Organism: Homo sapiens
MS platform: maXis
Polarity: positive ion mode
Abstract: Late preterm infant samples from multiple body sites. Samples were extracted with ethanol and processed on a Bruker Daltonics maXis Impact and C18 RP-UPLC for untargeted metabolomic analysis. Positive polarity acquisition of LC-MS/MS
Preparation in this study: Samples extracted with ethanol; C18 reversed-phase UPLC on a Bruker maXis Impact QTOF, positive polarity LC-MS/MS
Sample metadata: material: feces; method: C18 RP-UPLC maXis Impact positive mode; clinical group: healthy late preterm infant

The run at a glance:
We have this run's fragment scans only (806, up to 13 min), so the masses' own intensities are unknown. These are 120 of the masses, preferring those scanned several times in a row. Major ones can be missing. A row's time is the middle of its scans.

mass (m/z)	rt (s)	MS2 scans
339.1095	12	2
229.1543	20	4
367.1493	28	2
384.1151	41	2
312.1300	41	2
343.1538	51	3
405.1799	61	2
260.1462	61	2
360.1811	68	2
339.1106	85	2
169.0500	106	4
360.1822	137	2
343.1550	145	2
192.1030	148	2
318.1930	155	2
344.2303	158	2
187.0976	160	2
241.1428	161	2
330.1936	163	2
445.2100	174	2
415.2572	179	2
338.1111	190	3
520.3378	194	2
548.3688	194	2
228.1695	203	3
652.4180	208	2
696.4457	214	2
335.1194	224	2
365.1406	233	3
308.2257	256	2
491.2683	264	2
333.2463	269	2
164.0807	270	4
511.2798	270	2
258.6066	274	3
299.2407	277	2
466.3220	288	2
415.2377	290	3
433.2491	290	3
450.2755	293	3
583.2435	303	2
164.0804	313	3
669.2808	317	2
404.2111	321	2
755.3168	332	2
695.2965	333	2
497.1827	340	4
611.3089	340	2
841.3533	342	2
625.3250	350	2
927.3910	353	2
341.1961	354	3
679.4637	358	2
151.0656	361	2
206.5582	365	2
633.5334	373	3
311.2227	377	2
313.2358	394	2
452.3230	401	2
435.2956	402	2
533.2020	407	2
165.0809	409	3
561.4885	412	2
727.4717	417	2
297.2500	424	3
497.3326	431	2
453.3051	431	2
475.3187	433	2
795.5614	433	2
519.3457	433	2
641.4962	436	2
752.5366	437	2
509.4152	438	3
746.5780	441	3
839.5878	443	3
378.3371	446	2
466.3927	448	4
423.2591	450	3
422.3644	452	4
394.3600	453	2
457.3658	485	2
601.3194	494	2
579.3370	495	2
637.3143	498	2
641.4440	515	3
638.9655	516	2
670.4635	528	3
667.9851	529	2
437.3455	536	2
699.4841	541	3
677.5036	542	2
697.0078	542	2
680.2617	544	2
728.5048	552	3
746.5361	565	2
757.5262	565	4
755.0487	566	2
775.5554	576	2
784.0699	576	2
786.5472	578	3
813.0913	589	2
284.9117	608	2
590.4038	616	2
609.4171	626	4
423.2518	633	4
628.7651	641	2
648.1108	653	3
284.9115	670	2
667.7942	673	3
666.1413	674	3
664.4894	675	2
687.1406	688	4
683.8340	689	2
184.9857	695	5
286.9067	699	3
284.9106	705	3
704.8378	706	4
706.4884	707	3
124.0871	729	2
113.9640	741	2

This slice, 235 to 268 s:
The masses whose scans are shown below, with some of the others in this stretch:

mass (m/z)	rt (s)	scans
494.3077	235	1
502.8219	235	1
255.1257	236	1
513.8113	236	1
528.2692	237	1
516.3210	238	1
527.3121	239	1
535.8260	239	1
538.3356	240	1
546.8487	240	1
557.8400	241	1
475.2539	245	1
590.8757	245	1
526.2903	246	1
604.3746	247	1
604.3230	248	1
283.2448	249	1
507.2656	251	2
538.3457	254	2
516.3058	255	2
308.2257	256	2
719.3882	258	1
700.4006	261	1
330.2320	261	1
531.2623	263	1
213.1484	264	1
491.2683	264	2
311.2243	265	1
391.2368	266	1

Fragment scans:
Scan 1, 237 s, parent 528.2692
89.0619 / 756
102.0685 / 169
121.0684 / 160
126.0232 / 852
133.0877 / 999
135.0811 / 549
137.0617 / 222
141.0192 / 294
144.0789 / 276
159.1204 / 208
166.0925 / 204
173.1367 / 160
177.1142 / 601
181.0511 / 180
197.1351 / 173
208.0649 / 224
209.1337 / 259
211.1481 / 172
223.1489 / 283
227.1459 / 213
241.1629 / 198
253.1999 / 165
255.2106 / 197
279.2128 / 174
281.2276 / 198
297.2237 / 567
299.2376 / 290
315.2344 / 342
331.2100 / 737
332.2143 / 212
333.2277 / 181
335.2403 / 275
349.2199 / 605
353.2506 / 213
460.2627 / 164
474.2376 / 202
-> Best ion formula, uncertain: C26H42NO8S+. Likely class: Steroids and steroid derivatives. A better scan would help confirm this.
Peak assignments: 89.0619 C4H9O2+; 121.0684 C5H13OS+; 126.0232 C2H8NO3S+; 133.0877 C6H13O3+; 135.0811 C9H11O+; 137.0617 C8H9O2+; 141.0192 C6H5O4+; 159.1204 C9H19S+; 173.1367 C10H21S+; 177.1142 C8H17O4+; 181.0511 C9H9O4+; 208.0649 C7H14NO4S+; 209.1337 C16H17+; 211.1481 C16H19+; 223.1489 C17H19+; 241.1629 C14H25OS+; 253.1999 C16H29S+; 255.2106 C19H27+; 281.2276 C21H29+; 299.2376 C21H31O+; 474.2376 C26H36NO5S+ (loss of 3 H2O)

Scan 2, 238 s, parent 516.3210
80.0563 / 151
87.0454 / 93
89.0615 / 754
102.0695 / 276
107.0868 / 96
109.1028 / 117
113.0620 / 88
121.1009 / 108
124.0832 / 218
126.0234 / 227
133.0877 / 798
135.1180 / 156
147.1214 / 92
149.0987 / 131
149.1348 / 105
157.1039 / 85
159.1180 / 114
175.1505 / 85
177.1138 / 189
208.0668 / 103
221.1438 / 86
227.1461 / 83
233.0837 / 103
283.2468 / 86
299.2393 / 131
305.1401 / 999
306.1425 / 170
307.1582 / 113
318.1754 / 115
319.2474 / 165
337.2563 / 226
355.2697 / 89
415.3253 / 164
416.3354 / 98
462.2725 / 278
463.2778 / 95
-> Best ion formula, uncertain: C26H46NO9+. A better scan would help confirm this.
Peak assignments: 87.0454 C4H7O2+; 89.0615 C4H9O2+; 107.0868 C8H11+; 109.1028 C8H13+; 113.0620 C6H9O2+; 121.1009 C9H13+; 133.0877 C6H13O3+; 135.1180 C10H15+; 149.0987 C10H13O+; 149.1348 C11H17+; 159.1180 C12H15+; 175.1505 C13H19+; 177.1138 C8H17O4+; 227.1461 C16H19O+; 233.0837 C13H13O4+; 319.2474 C17H35O5+; 416.3354 C23H46NO5+ (loss of C3O4); 462.2725 C22H40NO9+ (loss of C4H6)

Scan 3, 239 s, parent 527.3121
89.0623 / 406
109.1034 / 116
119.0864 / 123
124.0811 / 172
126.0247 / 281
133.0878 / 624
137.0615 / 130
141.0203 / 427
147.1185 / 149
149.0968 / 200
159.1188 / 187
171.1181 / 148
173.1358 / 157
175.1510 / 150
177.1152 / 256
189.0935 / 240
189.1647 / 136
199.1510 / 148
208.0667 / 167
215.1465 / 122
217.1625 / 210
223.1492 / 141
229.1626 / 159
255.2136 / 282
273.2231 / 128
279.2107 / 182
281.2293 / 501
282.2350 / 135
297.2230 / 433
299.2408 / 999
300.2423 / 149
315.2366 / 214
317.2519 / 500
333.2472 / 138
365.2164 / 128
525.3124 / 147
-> Best ion formula, uncertain: C24H47O12+. A better scan would help confirm this.
Ranked candidates for C24H46O12 [M+H]+: C#COCCOCCOCCOCCOCCOCCOCCOCCOCCOCCOCCO: 0.07; C=C(C)C(=O)OCCOCCOCCOCCOCCOCCOCCOCCOCCOCCO: 0.04; something else: 0.89
Peak assignments: 109.1034 C8H13+; 119.0864 C9H11+; 133.0878 C6H13O3+; 137.0615 C8H9O2+; 141.0203 C6H5O4+; 147.1185 C11H15+; 149.0968 C10H13O+; 159.1188 C12H15+; 171.1181 C13H15+; 175.1510 C13H19+; 189.0935 C12H13O2+; 189.1647 C14H21+; 199.1510 C15H19+; 215.1465 C15H19O+; 223.1492 C17H19+; 255.2136 C19H27+; 273.2231 C19H29O+; 279.2107 C21H27+; 281.2293 C21H29+; 299.2408 C21H31O+; 315.2366 C21H31O2+; 317.2519 C21H33O2+; 333.2472 C21H33O3+; 365.2164 C17H33O8+

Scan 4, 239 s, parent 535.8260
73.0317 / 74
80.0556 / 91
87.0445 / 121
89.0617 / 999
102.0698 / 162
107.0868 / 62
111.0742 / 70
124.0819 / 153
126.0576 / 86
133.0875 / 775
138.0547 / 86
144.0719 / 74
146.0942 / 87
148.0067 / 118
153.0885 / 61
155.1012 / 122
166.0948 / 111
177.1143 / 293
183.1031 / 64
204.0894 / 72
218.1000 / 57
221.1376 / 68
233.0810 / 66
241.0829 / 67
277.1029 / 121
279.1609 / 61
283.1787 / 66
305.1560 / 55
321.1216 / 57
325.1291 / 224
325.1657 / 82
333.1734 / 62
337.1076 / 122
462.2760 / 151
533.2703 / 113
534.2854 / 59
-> Small ions: 107.0868 C8H11+, 89.0617 C4H9O2+, 87.0445 C4H7O2+. No confident formula. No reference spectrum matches.

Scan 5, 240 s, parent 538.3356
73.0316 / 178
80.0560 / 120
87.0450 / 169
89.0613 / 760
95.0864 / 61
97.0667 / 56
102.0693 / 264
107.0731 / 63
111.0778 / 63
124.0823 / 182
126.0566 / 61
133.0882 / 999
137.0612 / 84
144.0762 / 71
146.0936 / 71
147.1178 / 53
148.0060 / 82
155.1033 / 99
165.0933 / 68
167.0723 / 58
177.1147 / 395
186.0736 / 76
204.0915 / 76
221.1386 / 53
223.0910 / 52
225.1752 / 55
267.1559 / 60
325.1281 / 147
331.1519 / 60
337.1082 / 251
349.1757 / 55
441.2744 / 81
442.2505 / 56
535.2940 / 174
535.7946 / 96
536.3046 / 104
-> Small ions: 89.0613 C4H9O2+, 87.0450 C4H7O2+. No confident formula. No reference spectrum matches.

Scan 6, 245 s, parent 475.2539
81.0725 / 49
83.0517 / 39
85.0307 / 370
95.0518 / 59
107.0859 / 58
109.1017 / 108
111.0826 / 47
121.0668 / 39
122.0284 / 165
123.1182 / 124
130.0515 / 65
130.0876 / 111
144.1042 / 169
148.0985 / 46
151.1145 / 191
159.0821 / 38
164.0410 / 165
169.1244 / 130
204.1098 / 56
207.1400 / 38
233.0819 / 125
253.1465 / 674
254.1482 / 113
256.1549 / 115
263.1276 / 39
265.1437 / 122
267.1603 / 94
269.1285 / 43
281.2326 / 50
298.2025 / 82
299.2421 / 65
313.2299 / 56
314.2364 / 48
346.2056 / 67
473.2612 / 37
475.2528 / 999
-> Best ion formula, uncertain: C22H39N2O7S+. A better scan would help confirm this.
Peak assignments: 85.0307 C4H5O2+; 107.0859 C8H11+; 109.1017 C8H13+; 111.0826 C7H11O+; 121.0668 C8H9O+; 122.0284 C3H8NO2S+; 123.1182 C9H15+; 130.0515 C5H8NO3+; 130.0876 C6H12NO2+; 144.1042 C7H14NO2+; 148.0985 C6H14NO3+; 159.0821 C11H11O+; 169.1244 C10H17O2+; 233.0819 C13H13O4+; 256.1549 C13H22NO4+; 267.1603 C15H23O4+; 281.2326 C18H33S+; 298.2025 C16H28NO4+; 299.2421 C18H35OS+; 314.2364 C17H32NO4+; 346.2056 C17H32NO4S+; 475.2528 C22H39N2O7S+ precursor

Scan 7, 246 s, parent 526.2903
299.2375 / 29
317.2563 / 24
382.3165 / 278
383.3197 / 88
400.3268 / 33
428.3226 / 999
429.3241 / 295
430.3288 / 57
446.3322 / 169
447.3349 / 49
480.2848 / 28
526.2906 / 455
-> Best ion formula, uncertain: C27H44NO7S+.
Peak assignments: 428.3226 C27H42NO3+ (loss of H2O4S); 446.3322 C27H44NO4+ (loss of SO3); 526.2906 C27H44NO7S+ precursor

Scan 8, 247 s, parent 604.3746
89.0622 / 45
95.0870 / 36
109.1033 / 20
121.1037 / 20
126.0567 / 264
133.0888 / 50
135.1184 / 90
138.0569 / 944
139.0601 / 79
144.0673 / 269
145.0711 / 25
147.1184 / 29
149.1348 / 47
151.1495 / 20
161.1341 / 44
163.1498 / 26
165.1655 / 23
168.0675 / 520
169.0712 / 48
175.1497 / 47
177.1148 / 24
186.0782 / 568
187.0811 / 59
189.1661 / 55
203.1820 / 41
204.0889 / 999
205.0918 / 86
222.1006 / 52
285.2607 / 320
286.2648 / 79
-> Small ions: 135.1184 C10H15+. Ranked ion formulas (unconfirmed): C30H54NO11+, score 0.08. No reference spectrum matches.

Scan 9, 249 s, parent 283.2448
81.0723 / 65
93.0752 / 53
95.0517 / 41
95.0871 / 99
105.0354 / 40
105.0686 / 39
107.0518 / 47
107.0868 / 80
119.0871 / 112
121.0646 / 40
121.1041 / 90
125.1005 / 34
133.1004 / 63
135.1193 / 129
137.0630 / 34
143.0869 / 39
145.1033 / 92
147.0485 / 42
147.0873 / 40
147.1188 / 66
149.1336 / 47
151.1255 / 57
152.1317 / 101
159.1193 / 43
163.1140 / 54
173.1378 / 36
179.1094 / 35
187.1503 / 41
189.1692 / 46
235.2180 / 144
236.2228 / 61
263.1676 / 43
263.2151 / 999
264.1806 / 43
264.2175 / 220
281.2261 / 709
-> Small ions: 135.1193 C10H15+, 107.0868 C8H11+, 95.0871 C7H11+. No confident formula. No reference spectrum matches.

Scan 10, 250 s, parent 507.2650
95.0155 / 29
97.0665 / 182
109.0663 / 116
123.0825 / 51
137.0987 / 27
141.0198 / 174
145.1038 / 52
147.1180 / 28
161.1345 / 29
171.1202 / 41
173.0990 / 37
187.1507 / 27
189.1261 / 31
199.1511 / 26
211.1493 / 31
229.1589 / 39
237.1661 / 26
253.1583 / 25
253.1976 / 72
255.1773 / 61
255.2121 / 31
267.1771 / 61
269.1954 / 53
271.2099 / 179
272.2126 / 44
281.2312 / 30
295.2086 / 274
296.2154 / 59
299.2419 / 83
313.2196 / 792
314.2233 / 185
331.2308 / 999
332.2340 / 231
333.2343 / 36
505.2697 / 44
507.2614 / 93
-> Likely formula C27H38O9 ([M+H]+, ion C27H39O9+). Likely class: Steroids and steroid derivatives.
Ranked candidates for C27H38O9 [M+H]+: 11-Hydroxyprogesterone 11-glucuronide, CC(=O)C1CCC2C3CCC4=CC(=O)CCC4(C)C3C(OC3OC(C(=O)O)C(O)C(O)C3O)CC12C: 0.26; something else: 0.74
Peak assignments: 97.0665 C6H9O+; 109.0663 C7H9O+; 123.0825 C8H11O+; 141.0198 C6H5O4+; 253.1976 C19H25+; 255.1773 C18H23O+; 267.1771 C19H23O+; 271.2099 C19H27O+; 295.2086 C21H27O+; 299.2419 C21H31O+; 313.2196 C21H29O2+; 331.2308 C21H31O3+; 507.2614 C27H39O9+ precursor

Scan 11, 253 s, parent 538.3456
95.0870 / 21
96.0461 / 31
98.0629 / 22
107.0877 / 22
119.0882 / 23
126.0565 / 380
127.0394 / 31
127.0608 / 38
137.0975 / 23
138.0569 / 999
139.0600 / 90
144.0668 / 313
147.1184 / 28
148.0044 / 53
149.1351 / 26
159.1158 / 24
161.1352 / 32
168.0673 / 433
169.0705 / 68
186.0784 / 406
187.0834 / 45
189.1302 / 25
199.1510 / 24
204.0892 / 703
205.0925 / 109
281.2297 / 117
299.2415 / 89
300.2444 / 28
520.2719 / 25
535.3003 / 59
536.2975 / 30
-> Likely formula C29H47NO8 ([M+H]+, ion C29H48NO8+).
Peak assignments: 126.0565 C6H8NO2+; 138.0569 C7H8NO2+; 144.0668 C6H10NO3+; 168.0673 C8H10NO3+; 186.0784 C8H12NO4+; 204.0892 C8H14NO5+; 281.2297 C21H29+; 299.2415 C21H31O+

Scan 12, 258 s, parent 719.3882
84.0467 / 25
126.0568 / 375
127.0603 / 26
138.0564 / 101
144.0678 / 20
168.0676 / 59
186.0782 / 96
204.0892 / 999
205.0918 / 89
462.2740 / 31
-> Best ion formula, uncertain: C34H59N2O12S+.
Peak assignments: 126.0568 C6H8NO2+; 138.0564 C7H8NO2+; 168.0676 C8H10NO3+; 186.0782 C8H12NO4+; 204.0892 C8H14NO5+

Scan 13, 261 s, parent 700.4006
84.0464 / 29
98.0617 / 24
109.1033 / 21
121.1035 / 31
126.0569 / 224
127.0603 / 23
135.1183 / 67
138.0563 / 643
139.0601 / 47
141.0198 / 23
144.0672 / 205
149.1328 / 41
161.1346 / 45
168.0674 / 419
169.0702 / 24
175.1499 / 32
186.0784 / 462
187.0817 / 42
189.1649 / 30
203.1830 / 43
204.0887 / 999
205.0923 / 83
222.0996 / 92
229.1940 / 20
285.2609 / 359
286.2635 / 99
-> Composition C35H58NO13+; not identified further. Likely class: Steroids and steroid derivatives.
Peak assignments: 126.0569 C6H8NO2+; 135.1183 C10H15+; 138.0563 C7H8NO2+; 144.0672 C6H10NO3+; 149.1328 C11H17+; 161.1346 C12H17+; 168.0674 C8H10NO3+; 186.0784 C8H12NO4+; 204.0887 C8H14NO5+; 222.0996 C8H16NO6+; 285.2609 C21H33+

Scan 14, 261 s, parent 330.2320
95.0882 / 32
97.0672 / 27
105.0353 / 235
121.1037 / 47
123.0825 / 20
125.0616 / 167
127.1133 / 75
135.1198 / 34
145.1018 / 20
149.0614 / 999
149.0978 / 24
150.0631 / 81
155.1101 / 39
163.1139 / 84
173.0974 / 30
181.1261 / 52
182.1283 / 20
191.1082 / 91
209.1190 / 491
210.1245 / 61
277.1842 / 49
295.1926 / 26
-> Likely formula C17H28O5 ([M+NH4]+, ion C17H32NO5+). A better scan would help confirm this.
Peak assignments: 105.0353 C7H5O+; 125.0616 C7H9O2+; 127.1133 C8H15O+; 149.0614 C9H9O2+; 163.1139 C11H15O+; 277.1842 C17H25O3+ (loss of 2 H2O + NH3)

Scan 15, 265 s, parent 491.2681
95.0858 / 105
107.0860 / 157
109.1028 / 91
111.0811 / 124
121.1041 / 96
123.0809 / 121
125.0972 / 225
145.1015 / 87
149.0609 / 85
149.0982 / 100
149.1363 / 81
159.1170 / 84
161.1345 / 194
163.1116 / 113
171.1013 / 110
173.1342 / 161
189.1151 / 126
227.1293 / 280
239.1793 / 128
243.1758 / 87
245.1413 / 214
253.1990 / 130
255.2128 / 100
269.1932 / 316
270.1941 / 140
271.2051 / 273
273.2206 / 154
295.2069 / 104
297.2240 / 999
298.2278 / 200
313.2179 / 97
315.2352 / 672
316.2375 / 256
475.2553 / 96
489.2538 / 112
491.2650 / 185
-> Best ion formula, uncertain: C27H39O8+. A better scan would help confirm this.
Peak assignments: 95.0858 C7H11+; 107.0860 C8H11+; 109.1028 C8H13+; 111.0811 C7H11O+; 123.0809 C8H11O+; 125.0972 C8H13O+; 145.1015 C11H13+; 149.0609 C9H9O2+; 149.0982 C10H13O+; 159.1170 C12H15+; 161.1345 C12H17+; 163.1116 C11H15O+; 171.1013 C9H15O3+; 173.1342 C13H17+; 189.1151 C9H17O4+; 227.1293 C12H19O4+; 239.1793 C18H23+; 243.1758 C17H23O+; 245.1413 C12H21O5+; 253.1990 C19H25+; 255.2128 C19H27+; 269.1932 C19H25O+; 271.2051 C19H27O+; 273.2206 C19H29O+; 295.2069 C21H27O+; 297.2240 C21H29O+; 313.2179 C21H29O2+; 315.2352 C21H31O2+; 491.2650 C27H39O8+ precursor

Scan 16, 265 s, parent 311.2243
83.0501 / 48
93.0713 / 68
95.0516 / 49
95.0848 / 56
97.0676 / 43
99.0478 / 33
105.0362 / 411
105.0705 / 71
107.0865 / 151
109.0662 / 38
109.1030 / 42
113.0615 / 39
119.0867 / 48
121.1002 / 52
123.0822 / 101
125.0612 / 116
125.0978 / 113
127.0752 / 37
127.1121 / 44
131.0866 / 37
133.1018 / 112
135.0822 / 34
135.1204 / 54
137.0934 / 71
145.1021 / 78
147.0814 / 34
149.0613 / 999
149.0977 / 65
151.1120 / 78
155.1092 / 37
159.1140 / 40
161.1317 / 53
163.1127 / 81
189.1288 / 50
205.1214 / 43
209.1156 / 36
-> Best ion formula, uncertain: C18H31O4+.
Peak assignments: 83.0501 C5H7O+; 93.0713 C7H9+; 95.0848 C7H11+; 105.0705 C8H9+; 107.0865 C8H11+; 109.1030 C8H13+; 119.0867 C9H11+; 121.1002 C9H13+; 123.0822 C8H11O+; 125.0612 C7H9O2+; 125.0978 C8H13O+; 127.1121 C8H15O+; 133.1018 C10H13+; 145.1021 C11H13+; 149.0613 C9H9O2+; 149.0977 C10H13O+; 151.1120 C10H15O+; 161.1317 C12H17+; 163.1127 C11H15O+

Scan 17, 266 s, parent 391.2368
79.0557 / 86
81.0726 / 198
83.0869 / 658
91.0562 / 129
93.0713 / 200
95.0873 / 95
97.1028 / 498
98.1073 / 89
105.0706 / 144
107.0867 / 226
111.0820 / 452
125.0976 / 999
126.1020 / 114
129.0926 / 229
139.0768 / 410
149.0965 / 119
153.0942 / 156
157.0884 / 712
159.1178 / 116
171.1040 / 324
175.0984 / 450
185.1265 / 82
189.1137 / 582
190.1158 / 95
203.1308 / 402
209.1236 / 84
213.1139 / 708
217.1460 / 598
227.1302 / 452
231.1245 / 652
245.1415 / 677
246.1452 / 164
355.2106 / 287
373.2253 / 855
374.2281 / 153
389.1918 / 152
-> Best ion formula, uncertain: C19H35O8+.
Peak assignments: 79.0557 C6H7+; 83.0869 C6H11+; 91.0562 C7H7+; 93.0713 C7H9+; 95.0873 C7H11+; 97.1028 C7H13+; 105.0706 C8H9+; 107.0867 C8H11+; 111.0820 C7H11O+; 125.0976 C8H13O+; 129.0926 C7H13O2+; 139.0768 C8H11O2+; 149.0965 C10H13O+; 157.0884 C8H13O3+; 159.1178 C12H15+; 171.1040 C9H15O3+; 175.0984 C8H15O4+; 189.1137 C9H17O4+; 203.1308 C10H19O4+; 213.1139 C11H17O4+; 217.1460 C11H21O4+; 227.1302 C12H19O4+; 231.1245 C11H19O5+; 245.1415 C12H21O5+; 355.2106 C19H31O6+ (loss of 2 H2O); 373.2253 C19H33O7+ (loss of H2O)

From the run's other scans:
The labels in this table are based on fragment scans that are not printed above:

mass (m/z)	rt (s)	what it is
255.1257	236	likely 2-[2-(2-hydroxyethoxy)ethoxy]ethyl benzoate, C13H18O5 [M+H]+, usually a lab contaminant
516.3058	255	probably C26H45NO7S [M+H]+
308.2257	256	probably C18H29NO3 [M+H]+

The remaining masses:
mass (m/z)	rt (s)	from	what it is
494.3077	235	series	likely a PEG-type polymer or detergent, in a series with steps of C2H4O
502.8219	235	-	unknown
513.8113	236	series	likely a PEG-type polymer or detergent, in a series with steps of C2H4O
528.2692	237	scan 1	tentatively C26H42NO8S+
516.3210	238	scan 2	tentatively C26H46NO9+, in a PEG-type series, so probably a contaminant
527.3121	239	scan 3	tentatively C24H47O12+
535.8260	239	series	likely a PEG-type polymer or detergent, in a series with steps of C2H4O
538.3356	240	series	likely a PEG-type polymer or detergent, in a series with steps of C2H4O
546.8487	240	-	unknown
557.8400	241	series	likely a PEG-type polymer or detergent, in a series with steps of C2H4O
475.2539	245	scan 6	tentatively C22H39N2O7S+
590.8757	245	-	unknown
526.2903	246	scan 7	tentatively C27H44NO7S+
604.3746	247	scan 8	unknown
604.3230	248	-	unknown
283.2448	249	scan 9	unknown
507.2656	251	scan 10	probably C27H38O9 [M+H]+
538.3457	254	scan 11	probably C29H47NO8 [M+H]+
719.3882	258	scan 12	tentatively C34H59N2O12S+
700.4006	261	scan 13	C35H58NO13+
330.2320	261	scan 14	probably C17H28O5 [M+NH4]+
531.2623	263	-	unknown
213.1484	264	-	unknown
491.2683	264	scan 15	tentatively C27H39O8+
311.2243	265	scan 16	tentatively C18H31O4+
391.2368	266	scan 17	tentatively C19H35O8+